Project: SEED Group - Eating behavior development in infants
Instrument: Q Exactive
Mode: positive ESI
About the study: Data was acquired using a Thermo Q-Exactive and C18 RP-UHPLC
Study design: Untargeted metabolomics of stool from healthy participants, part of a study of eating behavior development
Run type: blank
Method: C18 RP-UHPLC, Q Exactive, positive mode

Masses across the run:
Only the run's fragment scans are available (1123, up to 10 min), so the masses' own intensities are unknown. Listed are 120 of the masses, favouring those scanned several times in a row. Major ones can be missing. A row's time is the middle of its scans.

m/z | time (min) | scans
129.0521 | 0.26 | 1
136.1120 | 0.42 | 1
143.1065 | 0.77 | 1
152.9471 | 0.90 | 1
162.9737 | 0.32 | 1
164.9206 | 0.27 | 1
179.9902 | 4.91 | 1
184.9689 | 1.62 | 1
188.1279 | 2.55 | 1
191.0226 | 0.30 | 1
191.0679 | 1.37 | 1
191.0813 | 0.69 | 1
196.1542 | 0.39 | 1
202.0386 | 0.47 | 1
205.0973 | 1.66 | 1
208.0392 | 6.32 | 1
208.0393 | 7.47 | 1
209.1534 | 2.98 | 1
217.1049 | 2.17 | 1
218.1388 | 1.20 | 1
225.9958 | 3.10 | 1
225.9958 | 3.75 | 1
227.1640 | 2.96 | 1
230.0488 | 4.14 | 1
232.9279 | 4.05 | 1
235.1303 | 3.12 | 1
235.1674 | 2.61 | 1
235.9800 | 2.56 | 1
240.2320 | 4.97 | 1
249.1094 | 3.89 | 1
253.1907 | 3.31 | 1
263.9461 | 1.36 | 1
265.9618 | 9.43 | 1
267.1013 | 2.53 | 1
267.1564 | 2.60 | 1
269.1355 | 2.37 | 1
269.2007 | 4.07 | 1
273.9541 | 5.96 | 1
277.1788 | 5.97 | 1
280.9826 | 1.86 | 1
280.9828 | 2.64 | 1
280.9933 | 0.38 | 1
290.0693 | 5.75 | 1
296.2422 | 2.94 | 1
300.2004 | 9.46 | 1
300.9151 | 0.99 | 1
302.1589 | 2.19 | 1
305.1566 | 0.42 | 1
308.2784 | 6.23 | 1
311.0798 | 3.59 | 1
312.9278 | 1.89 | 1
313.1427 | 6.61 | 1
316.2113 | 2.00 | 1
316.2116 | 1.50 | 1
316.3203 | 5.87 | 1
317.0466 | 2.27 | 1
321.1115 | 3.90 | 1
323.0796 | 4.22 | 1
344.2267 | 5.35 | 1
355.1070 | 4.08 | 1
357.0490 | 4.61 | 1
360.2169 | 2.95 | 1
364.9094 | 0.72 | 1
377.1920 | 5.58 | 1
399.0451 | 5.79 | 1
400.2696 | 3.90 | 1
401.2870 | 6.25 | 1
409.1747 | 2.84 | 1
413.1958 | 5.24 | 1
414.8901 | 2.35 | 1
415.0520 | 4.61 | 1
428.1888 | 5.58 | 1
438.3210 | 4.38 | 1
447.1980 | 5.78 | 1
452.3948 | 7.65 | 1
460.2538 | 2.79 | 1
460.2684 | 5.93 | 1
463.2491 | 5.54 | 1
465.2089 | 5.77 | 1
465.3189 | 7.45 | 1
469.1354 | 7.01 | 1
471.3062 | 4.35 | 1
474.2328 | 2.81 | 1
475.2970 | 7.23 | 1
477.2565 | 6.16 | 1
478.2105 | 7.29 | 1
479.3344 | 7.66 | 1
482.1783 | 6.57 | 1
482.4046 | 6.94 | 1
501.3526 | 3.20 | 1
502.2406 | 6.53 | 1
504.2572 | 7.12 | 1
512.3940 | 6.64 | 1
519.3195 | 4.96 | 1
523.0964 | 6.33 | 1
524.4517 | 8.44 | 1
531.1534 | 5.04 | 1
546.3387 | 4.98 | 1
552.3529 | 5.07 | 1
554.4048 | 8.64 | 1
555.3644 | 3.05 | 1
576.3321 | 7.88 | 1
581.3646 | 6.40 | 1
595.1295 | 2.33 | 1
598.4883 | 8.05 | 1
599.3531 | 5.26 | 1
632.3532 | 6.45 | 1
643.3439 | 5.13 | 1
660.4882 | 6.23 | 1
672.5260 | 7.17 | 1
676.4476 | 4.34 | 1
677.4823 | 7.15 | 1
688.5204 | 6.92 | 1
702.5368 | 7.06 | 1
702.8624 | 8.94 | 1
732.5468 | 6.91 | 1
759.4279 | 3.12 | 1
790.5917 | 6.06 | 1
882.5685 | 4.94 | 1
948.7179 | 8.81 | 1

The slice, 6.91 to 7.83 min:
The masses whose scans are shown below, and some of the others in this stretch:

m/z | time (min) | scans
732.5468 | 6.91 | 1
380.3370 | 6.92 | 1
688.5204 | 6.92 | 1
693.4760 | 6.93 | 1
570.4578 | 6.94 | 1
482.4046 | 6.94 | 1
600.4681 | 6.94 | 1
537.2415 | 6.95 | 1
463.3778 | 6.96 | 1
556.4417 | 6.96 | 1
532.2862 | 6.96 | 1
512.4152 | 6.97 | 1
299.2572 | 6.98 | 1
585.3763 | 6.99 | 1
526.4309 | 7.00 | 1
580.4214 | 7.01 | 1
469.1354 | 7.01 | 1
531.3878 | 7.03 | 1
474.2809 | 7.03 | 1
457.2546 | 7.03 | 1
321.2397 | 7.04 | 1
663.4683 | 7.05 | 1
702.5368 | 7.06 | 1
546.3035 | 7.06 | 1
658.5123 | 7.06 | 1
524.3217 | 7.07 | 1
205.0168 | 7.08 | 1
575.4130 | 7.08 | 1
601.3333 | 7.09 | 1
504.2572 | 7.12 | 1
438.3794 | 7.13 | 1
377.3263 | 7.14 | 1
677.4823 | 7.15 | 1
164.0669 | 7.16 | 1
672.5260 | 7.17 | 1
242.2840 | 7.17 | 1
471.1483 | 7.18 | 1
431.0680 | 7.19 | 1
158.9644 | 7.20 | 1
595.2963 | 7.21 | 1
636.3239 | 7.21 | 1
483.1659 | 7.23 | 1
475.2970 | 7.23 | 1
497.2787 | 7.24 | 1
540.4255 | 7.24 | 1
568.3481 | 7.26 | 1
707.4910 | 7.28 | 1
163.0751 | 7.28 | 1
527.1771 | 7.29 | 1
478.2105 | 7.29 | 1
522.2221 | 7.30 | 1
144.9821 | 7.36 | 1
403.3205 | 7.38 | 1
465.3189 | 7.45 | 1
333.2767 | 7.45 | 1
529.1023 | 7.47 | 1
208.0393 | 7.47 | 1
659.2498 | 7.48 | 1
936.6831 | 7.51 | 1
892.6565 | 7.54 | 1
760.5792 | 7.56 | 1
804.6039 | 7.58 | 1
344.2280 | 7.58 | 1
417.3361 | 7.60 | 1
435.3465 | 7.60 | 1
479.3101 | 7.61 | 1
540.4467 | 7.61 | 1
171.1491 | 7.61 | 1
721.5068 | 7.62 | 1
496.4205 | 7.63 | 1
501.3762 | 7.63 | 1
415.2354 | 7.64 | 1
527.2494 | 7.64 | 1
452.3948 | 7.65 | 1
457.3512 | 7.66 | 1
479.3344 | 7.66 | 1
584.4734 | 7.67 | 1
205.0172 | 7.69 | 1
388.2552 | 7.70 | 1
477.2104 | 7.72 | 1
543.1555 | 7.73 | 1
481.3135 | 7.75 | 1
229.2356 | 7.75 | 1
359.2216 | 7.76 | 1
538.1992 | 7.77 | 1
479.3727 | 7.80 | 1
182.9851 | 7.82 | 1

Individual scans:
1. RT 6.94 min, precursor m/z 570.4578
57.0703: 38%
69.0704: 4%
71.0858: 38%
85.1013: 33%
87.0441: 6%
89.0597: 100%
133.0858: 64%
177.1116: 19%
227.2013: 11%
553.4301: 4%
Tentatively CCCCCCCCCCCCCOCCOCCOCCOCCOCCOCCOCCOCCO or a related isomer (C29H60O9, [M+NH4]+). Estimated probability 0.52. Class: Organooxygen compounds.
Candidates for C29H60O9 [M+NH4]+, with the chance of each:
  CCCCCCCCCCCCCOCCOCCOCCOCCOCCOCCOCCOCCO 41%
  CC(C)CCCCCCCCCCOCCOCCOCCOCCOCCOCCOCCOCCO 10%
  none of these 49%

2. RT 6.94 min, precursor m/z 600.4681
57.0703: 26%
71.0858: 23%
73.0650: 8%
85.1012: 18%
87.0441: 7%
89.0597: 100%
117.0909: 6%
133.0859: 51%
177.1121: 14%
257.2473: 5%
[M+NH4]+ of Polidocanol (C30H62O10); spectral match. C(CCCCCCCCCC)COCCOCCOCCOCCOCCOCCOCCOCCOCCO Chain isomers are possible. Compound class: Organic oxygen compounds / Organooxygen compounds.

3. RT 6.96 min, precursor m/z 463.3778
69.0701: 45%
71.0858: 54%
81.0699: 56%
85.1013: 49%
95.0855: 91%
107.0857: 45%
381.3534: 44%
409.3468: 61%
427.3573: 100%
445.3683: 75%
Ion C29H51O4+, likely [M+H]+ of C29H50O4; structure open. Estimated probability 0.72.
Candidates for C29H50O4 [M+H]+, with the chance of each:
  CCC(CCC(C)C1CCC2C3COC(=O)C4CC(O)C(O)CC4(C)C3CCC12C)C(C)C 16%
  CCC(CCC(C)C1CCC2C3CC(=O)OC4(O)CC(O)CCC4(C)C3CCC12C)C(C)C (in silico) 3%
  none of these 81%

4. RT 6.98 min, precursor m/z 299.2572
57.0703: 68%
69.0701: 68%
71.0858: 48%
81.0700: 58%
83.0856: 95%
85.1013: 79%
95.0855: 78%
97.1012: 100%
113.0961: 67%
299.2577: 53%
The ion is C18H35O3+. Estimated probability 1.00.

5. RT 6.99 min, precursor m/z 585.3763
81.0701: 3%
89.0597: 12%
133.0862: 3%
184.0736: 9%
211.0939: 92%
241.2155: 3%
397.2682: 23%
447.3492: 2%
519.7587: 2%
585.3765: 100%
Ion formula probably C33H54NaO7+. Estimated probability 0.61.

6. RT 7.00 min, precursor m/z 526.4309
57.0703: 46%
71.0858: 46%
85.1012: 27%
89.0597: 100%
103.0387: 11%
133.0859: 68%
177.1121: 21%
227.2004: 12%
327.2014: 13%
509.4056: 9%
Tentatively CCCCCCCCCCCCCOCCOCCOCCOCCOCCOCCOCCO or a related isomer (C27H56O8, [M+NH4]+). Estimated probability 0.59. Class: Organooxygen compounds.

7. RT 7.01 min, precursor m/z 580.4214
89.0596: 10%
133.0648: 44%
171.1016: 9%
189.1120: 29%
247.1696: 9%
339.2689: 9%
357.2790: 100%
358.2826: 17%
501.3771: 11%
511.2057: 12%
Ion C33H58NO7+, likely [M+NH4]+ of C33H54O7; structure open. Estimated probability 0.83. Class: Steroids and steroid derivatives.
Candidates for C33H54O7 [M+NH4]+, with the chance of each:
  CC(CCC(=O)O)C1CCC2C3C(O)CC4CC(OC(=O)CCCCCCCC(=O)O)CCC4(C)C3CCC12C (in silico) 6%
  CC(CCC(=O)O)C1CCC2C3CCC4CC(OC(=O)CCCCCCCC(=O)O)CCC4(C)C3CC(O)C12C (in silico) 5%
  CCC(C)(C)C(=O)OC1CCC2(C)C(CCC3C2CC(O)C2(C)C(C(C)CCC(=O)OCCC(=O)O)CCC32)C1 4%
  none of these 85%

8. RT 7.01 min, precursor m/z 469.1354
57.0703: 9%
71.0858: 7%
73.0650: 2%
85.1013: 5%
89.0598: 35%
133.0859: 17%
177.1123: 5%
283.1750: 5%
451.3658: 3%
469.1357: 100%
Fragments with one fitting formula: 133.0859 C6H13O3+, 89.0598 C4H9O2+, 85.1013 C6H13+, 71.0858 C5H11+, 57.0703 C4H9+. Ranked ion formulas (unconfirmed): C21H25O12+, score 0.30. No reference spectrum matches.

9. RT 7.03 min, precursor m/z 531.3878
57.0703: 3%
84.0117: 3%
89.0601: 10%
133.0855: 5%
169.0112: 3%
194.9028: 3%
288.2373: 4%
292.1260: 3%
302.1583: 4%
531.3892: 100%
Elutes with scan 6, and the two masses fit one molecule, C27H56O8, as [M+NH4]+ there and [M+Na]+ here. Tentatively CCCCCCCCCCCCCOCCOCCOCCOCCOCCOCCOCCO or a related isomer (C27H56O8, [M+Na]+). Estimated probability 0.62. Class: Organooxygen compounds. Another ion of the same compound would help confirm this.

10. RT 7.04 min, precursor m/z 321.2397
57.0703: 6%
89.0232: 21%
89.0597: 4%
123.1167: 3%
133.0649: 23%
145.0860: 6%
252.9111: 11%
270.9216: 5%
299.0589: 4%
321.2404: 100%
The ion is C18H34NaO3+. Another ion of the same compound would help confirm this.

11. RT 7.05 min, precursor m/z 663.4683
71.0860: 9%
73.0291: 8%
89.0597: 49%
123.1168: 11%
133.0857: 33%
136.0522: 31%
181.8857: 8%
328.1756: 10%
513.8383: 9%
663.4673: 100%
Ion C33H68NaO11+, likely [M+Na]+ of C33H68O11; structure open. Another ion of the same compound would help confirm this. Estimated probability 0.74.

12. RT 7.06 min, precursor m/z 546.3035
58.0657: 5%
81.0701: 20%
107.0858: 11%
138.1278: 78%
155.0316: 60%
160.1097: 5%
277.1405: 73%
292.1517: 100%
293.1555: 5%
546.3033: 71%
Ion formula probably C28H45NNaO8+. Another ion of the same compound would help confirm this. Estimated probability 0.80.

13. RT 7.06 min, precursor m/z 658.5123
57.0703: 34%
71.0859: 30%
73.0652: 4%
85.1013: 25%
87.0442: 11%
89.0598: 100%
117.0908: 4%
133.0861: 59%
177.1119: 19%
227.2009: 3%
Comes out with scan 11, and together they fit one molecule, C33H68O11, as [M+Na]+ there and [M+NH4]+ here. Tentatively C13-Alcohol-10-ethoxylate, CCCCCCCCCCCCCOCCOCCOCCOCCOCCOCCOCCOCCOCCOCCO or a related isomer (C33H68O11, [M+NH4]+). Estimated probability 0.52. Class: Organooxygen compounds.
Candidates for C33H68O11 [M+NH4]+, with the chance of each:
  C13-Alcohol-10-ethoxylate, CCCCCCCCCCCCCOCCOCCOCCOCCOCCOCCOCCOCCOCCOCCO 38%
  CC(C)CCCCCCCCCCOCCOCCOCCOCCOCCOCCOCCOCCOCCOCCO 4%
  none of these 58%

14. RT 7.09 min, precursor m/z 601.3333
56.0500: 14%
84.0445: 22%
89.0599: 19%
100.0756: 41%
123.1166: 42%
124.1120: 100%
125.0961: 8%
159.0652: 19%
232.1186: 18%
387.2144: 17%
Fragments with one fitting formula: 124.1120 C8H14N+, 123.1166 C9H15+, 100.0756 C5H10NO+, 89.0599 C4H9O2+, 84.0445 C4H6NO+. Ranked ion formulas (unconfirmed): C29H49N2O11+, score 0.39. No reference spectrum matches.

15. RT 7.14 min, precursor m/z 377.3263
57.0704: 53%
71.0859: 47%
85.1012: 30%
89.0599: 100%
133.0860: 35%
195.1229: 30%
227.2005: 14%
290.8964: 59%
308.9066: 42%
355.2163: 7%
Tentatively 2-[2-[2-(2-tridecoxyethoxy)ethoxy]ethoxy]ethanol, CCCCCCCCCCCCCOCCOCCOCCOCCO or a related isomer (C21H44O5, [M+H]+). Estimated probability 0.50. Class: Organooxygen compounds.
Candidates for C21H44O5 [M+H]+, with the chance of each:
  2-[2-[2-(2-tridecoxyethoxy)ethoxy]ethoxy]ethanol, CCCCCCCCCCCCCOCCOCCOCCOCCO 38%
  none of these 62%

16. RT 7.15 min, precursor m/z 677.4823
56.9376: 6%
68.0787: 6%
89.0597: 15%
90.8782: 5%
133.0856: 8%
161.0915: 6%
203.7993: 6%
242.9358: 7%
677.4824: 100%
Ion formula probably C34H70NaO11+. Another ion of the same compound would help confirm this.

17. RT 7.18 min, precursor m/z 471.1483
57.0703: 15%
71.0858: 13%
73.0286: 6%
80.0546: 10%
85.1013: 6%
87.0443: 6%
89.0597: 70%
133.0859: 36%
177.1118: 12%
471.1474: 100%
Fragments with one fitting formula: 133.0859 C6H13O3+, 89.0597 C4H9O2+, 87.0443 C4H7O2+, 71.0858 C5H11+, 57.0703 C4H9+. Ranked ion formulas (unconfirmed): C21H27O12+, score 0.40; C14H32O15P+, score 0.09. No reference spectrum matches.

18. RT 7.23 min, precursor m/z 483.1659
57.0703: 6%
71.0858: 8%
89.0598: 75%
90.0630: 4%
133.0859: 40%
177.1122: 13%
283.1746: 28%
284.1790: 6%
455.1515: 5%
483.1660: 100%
Fragments with one fitting formula: 133.0859 C6H13O3+, 89.0598 C4H9O2+, 71.0858 C5H11+, 57.0703 C4H9+. No formula scored well. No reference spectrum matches.

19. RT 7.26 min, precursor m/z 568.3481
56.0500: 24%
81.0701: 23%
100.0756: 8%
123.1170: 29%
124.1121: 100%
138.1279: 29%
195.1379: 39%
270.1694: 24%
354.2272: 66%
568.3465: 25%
Fragments with one fitting formula: 138.1279 C9H16N+, 124.1121 C8H14N+, 123.1170 C9H15+, 81.0701 C6H9+, 56.0500 C3H6N+. Ranked ion formulas (unconfirmed): C30H50NO9+, score 0.75. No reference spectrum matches.

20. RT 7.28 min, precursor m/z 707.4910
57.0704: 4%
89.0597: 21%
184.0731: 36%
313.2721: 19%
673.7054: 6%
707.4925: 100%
Fragments with one fitting formula: 89.0597 C4H9O2+, 57.0704 C4H9+. No formula scored well. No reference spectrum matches.

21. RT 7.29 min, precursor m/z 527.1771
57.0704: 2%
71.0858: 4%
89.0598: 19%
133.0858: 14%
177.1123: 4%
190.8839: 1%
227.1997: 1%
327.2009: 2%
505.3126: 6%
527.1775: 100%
Fragments with one fitting formula: 133.0858 C6H13O3+, 89.0598 C4H9O2+, 71.0858 C5H11+, 57.0704 C4H9+. No formula scored well. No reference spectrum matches.

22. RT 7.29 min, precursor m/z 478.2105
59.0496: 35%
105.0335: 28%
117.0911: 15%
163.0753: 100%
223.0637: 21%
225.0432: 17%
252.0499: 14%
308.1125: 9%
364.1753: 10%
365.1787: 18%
Fragments with one fitting formula: 117.0911 C6H13O2+, 59.0496 C3H7O+. Ranked ion formulas (unconfirmed): C23H33N3O6P+, score 0.27. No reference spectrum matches.

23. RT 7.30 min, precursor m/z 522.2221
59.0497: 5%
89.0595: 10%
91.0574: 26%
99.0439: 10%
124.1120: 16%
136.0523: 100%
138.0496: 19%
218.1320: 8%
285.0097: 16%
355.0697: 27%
Fragments with one fitting formula: 124.1120 C8H14N+, 99.0439 C5H7O2+, 89.0595 C4H9O2+, 59.0497 C3H7O+. No formula scored well. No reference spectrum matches.

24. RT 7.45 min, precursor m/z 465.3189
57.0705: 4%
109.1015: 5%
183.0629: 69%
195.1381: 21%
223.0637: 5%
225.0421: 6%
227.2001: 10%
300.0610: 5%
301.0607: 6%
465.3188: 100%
Fragments with one fitting formula: 109.1015 C8H13+. No formula scored well. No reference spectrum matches.

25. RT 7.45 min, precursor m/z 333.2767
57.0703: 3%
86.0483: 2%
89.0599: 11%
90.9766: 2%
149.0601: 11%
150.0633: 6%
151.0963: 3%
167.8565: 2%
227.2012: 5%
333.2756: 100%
Fragments with one fitting formula: 89.0599 C4H9O2+, 57.0703 C4H9+. No formula scored well. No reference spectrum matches.

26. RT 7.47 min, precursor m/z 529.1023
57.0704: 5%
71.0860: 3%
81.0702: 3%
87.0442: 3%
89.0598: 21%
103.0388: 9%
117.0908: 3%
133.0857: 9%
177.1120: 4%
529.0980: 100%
Fragments with one fitting formula: 133.0857 C6H13O3+, 117.0908 C6H13O2+, 103.0388 C4H7O3+, 89.0598 C4H9O2+, 57.0704 C4H9+. Ranked ion formulas (unconfirmed): C18H25O18+, score 0.47. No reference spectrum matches.

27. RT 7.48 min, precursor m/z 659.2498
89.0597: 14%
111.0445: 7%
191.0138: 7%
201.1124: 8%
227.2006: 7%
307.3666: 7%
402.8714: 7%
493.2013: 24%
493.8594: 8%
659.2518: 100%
Fragments with one fitting formula: 111.0445 C6H7O2+, 89.0597 C4H9O2+. Ranked ion formulas (unconfirmed): C25H43N2O18+, score 0.55. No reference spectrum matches.

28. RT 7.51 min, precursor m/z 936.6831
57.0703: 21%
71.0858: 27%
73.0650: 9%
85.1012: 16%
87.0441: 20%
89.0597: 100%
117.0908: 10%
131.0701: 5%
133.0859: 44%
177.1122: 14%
Tentatively CCCCCCCCCCCCCCOCCOCCOCCOCCOCCOCCOCCOCCOCCOCCOCCOCCOCCOCCOCCOCCO or a related isomer (C46H94O17, [M+NH4]+). Estimated probability 0.52. Class: Organooxygen compounds.
Candidates for C46H94O17 [M+NH4]+, with the chance of each:
  CCCCCCCCCCCCCCOCCOCCOCCOCCOCCOCCOCCOCCOCCOCCOCCOCCOCCOCCOCCOCCO 41%
  none of these 59%

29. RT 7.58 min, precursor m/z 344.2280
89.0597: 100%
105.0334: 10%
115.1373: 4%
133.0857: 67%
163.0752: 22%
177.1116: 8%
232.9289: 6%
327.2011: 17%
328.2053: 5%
Losses from the precursor: NH3 to 327.2011. Tentatively heptaethylene glycol, OCCOCCOCCOCCOCCOCCOCCO (C14H30O8, [M+NH4]+). Estimated probability 0.60. Class: Organooxygen compounds.
Candidates for C14H30O8 [M+NH4]+, with the chance of each:
  heptaethylene glycol, OCCOCCOCCOCCOCCOCCOCCO 60%
  none of these 40%

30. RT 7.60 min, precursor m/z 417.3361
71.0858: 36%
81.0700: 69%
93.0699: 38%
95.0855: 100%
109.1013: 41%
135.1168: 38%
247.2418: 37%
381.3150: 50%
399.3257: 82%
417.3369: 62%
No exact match. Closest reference: cholestan-6-oxo-3,5-diol (LMST01010126), CC(C)CCCC(C)C1CCC2C3CC(=O)C4(O)CC(O)CCC4(C)C3CCC12C ([M+H-H2O]+ 401.3414), shifted by +15.9949 (+O). Ion formula C27H45O3+. The link is tentative.

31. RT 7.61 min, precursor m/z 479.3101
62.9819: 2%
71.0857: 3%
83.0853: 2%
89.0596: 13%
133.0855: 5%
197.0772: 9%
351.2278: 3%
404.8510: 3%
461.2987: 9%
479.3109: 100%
Losses from the precursor: H2O to 461.2987. Fragments with one fitting formula: 89.0596 C4H9O2+, 83.0853 C6H11+, 71.0857 C5H11+. Ranked ion formulas (unconfirmed): C24H44N2NaO6+, score 0.25. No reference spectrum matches.

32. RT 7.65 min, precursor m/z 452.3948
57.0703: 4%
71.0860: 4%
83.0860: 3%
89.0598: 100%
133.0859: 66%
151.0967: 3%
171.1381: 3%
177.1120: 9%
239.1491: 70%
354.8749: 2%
[M+NH4]+ of C24H50O6; probably CCCCCCCCCCCCCCOCCOCCOCCOCCOCCO or a near isomer. Estimated probability 0.74. Class: Organooxygen compounds.

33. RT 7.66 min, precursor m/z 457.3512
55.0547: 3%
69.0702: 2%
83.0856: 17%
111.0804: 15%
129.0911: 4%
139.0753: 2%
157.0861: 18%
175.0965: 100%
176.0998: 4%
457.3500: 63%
Comes out with scan 32, and the two masses fit one molecule, C24H50O6, as [M+NH4]+ there and [M+Na]+ here. Going by this scan only: Ion formula probably C26H49O6+. Another ion of the same compound would help confirm this. Estimated probability 0.61.

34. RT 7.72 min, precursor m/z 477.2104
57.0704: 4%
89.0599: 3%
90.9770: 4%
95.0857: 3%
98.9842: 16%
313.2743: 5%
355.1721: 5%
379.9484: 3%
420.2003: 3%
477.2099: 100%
Fragments with one fitting formula: 95.0857 C7H11+, 89.0599 C4H9O2+, 57.0704 C4H9+. No formula scored well. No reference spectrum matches.

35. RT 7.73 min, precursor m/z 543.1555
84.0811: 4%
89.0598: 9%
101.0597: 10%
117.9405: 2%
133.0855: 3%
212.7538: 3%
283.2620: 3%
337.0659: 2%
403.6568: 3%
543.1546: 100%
Fragments with one fitting formula: 101.0597 C5H9O2+, 89.0598 C4H9O2+, 84.0811 C5H10N+. No formula scored well. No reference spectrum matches.

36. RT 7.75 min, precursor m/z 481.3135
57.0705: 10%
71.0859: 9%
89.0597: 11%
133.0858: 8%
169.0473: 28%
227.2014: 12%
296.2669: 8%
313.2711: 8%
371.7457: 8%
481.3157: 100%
Fragments with one fitting formula: 133.0858 C6H13O3+, 89.0597 C4H9O2+, 71.0859 C5H11+, 57.0705 C4H9+. No formula scored well. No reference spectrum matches.

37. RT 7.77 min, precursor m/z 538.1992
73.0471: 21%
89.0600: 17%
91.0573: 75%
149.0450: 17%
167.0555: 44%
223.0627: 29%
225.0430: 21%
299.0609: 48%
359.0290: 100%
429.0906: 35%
Likely siloxane background ion. Estimated probability 0.95.

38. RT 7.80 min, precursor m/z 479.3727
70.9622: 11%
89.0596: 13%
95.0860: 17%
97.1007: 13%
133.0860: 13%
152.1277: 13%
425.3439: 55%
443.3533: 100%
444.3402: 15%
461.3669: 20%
Ion C29H51O5+, likely [M+H]+ of C29H50O5; structure open. Estimated probability 0.87. Class: Steroids and steroid derivatives.

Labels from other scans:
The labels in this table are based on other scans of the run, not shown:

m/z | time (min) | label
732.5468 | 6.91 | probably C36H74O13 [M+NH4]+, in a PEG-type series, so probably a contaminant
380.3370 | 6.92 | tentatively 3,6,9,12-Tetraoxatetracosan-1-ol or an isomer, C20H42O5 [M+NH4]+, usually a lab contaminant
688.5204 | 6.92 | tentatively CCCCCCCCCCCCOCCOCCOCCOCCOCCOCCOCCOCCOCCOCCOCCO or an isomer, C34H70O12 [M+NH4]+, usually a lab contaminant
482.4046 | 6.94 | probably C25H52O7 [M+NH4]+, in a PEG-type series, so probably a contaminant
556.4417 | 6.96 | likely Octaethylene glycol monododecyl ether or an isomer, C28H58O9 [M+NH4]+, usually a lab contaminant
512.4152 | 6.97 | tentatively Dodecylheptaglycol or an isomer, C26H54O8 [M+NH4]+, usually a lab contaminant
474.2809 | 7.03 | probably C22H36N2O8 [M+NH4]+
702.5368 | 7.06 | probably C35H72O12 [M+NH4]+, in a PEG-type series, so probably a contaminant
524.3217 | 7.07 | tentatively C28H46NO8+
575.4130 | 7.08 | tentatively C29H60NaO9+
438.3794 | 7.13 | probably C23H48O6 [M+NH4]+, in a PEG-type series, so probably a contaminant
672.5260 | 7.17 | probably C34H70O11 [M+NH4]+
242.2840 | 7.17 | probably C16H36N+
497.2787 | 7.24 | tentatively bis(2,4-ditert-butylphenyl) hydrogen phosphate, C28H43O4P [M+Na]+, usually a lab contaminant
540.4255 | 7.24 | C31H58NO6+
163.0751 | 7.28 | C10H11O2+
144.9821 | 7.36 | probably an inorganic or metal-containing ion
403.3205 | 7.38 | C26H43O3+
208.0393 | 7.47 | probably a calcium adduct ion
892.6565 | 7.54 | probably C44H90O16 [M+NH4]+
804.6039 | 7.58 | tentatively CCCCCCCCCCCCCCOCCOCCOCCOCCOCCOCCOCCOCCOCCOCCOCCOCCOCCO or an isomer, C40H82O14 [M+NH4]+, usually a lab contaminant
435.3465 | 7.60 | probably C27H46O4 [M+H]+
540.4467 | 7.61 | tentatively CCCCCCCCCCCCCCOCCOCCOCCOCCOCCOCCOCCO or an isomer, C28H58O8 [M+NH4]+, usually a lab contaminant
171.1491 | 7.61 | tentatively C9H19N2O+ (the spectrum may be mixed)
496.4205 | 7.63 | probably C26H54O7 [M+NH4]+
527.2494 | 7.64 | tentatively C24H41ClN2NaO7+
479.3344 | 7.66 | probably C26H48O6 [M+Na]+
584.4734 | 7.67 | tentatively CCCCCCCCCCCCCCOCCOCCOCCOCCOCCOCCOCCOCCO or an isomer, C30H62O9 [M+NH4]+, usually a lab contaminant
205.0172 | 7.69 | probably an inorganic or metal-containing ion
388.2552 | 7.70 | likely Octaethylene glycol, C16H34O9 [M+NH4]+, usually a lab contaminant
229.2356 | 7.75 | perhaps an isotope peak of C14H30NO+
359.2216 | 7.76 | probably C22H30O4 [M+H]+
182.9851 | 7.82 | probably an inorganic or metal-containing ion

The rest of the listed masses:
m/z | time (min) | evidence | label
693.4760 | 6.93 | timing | probably [M+Na]+ of the molecule that gives 688.5204 (C34H70O12), usually a lab contaminant
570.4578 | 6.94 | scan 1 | tentatively CCCCCCCCCCCCCOCCOCCOCCOCCOCCOCCOCCOCCO or an isomer, C29H60O9 [M+NH4]+, usually a lab contaminant
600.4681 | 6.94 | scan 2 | putatively Polidocanol or an isomer, C30H62O10 [M+NH4]+, usually a lab contaminant
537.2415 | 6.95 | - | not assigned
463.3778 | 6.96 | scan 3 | probably C29H50O4 [M+H]+
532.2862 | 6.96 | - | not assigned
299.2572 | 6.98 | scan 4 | C18H35O3+
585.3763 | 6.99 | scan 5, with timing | probably [M+Na]+ of the molecule that gives 580.4214 (C33H54O7)
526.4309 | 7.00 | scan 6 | tentatively CCCCCCCCCCCCCOCCOCCOCCOCCOCCOCCOCCO or an isomer, C27H56O8 [M+NH4]+, usually a lab contaminant
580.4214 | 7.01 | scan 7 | probably C33H54O7 [M+NH4]+
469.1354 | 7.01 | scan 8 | not assigned
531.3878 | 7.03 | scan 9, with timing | probably [M+Na]+ of the molecule that gives 526.4309 (tentatively CCCCCCCCCCCCCOCCOCCOCCOCCOCCOCCOCCO or an isomer), usually a lab contaminant
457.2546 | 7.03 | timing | probably [M+H]+ of the molecule that gives 474.2809 (C22H36N2O8)
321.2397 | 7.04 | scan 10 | probably C18H34NaO3+
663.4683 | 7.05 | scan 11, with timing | probably [M+Na]+ of the molecule that gives 658.5123 (tentatively C13-Alcohol-10-ethoxylate or an isomer), usually a lab contaminant
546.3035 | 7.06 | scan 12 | tentatively C28H45NNaO8+
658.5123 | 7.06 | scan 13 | tentatively C13-Alcohol-10-ethoxylate or an isomer, C33H68O11 [M+NH4]+, usually a lab contaminant
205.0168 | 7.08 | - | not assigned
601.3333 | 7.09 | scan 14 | not assigned
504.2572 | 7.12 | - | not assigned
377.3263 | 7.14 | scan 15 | tentatively 2-[2-[2-(2-tridecoxyethoxy)ethoxy]ethoxy]ethanol or an isomer, C21H44O5 [M+H]+, usually a lab contaminant
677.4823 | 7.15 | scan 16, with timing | probably [M+Na]+ of the molecule that gives 672.5260 (C34H70O11)
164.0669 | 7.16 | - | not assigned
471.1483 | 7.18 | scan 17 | not assigned
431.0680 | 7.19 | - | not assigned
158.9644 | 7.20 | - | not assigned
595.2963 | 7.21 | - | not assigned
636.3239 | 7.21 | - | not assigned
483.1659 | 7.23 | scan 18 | not assigned
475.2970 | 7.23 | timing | probably [M+H]+ of the molecule that gives 497.2787 (C28H43O4P), usually a lab contaminant
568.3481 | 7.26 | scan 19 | not assigned
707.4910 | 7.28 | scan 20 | not assigned
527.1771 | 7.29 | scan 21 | not assigned
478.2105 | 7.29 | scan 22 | not assigned
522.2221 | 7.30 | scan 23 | not assigned
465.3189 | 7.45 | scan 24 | not assigned
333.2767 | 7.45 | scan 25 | not assigned
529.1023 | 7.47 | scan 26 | not assigned
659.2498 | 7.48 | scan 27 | not assigned
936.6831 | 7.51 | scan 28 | tentatively CCCCCCCCCCCCCCOCCOCCOCCOCCOCCOCCOCCOCCOCCOCCOCCOCCOCCOCCOCCOCCO or an isomer, C46H94O17 [M+NH4]+, usually a lab contaminant
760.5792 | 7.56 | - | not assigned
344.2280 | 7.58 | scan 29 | tentatively heptaethylene glycol, C14H30O8 [M+NH4]+, usually a lab contaminant
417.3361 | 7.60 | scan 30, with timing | probably [M+H-H2O]+ of the molecule that gives 435.3465 (C27H46O4)
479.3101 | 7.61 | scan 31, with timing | probably [M+2Na-H]+ of the molecule that gives 435.3465 (C27H46O4)
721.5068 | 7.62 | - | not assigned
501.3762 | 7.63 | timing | probably [M+Na]+ of the molecule that gives 496.4205 (C26H54O7)
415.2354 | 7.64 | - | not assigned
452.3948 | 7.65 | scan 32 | likely CCCCCCCCCCCCCCOCCOCCOCCOCCOCCO or an isomer, C24H50O6 [M+NH4]+, usually a lab contaminant
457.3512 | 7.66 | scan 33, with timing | tentatively C26H49O6+, though it may just be [M+Na]+ of the molecule that gives 452.3948 (likely CCCCCCCCCCCCCCOCCOCCOCCOCCOCCO or an isomer), usually a lab contaminant
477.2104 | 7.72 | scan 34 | not assigned
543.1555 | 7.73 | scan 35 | not assigned
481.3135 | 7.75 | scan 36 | not assigned
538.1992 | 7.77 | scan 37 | probably a siloxane background ion
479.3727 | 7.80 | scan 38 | probably C29H50O5 [M+H]+

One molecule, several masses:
- At 6.92 min, 2 masses probably come from one molecule, tentatively CCCCCCCCCCCCOCCOCCOCCOCCOCCOCCOCCOCCOCCOCCOCCO or an isomer (C34H70O12), usually a lab contaminant: 688.5204 [M+NH4]+ and 693.4760 [M+Na]+.
- At 7.00 min, 2 masses probably come from one molecule, tentatively CCCCCCCCCCCCCOCCOCCOCCOCCOCCOCCOCCO or an isomer (C27H56O8), usually a lab contaminant: 526.4309 [M+NH4]+ and 531.3878 [M+Na]+.
- At 7.01 min, 2 masses probably come from one molecule, C33H54O7: 580.4214 [M+NH4]+ and 585.3763 [M+Na]+.
- At 7.03 min, 2 masses probably come from one molecule, C22H36N2O8: 474.2809 [M+NH4]+ and 457.2546 [M+H]+.
- At 7.06 min, 2 masses probably come from one molecule, tentatively C13-Alcohol-10-ethoxylate or an isomer (C33H68O11), usually a lab contaminant: 658.5123 [M+NH4]+ and 663.4683 [M+Na]+.
- At 7.17 min, 2 masses probably come from one molecule, C34H70O11: 672.5260 [M+NH4]+ and 677.4823 [M+Na]+.
- At 7.24 min, 2 masses probably come from one molecule, tentatively bis(2,4-ditert-butylphenyl) hydrogen phosphate (C28H43O4P), usually a lab contaminant: 497.2787 [M+Na]+ and 475.2970 [M+H]+.
- At 7.60 min, 3 masses probably come from one molecule, C27H46O4: 435.3465 [M+H]+, 417.3361 [M+H-H2O]+ and 479.3101 [M+2Na-H]+.
- At 7.63 min, 2 masses probably come from one molecule, C26H54O7: 496.4205 [M+NH4]+ and 501.3762 [M+Na]+.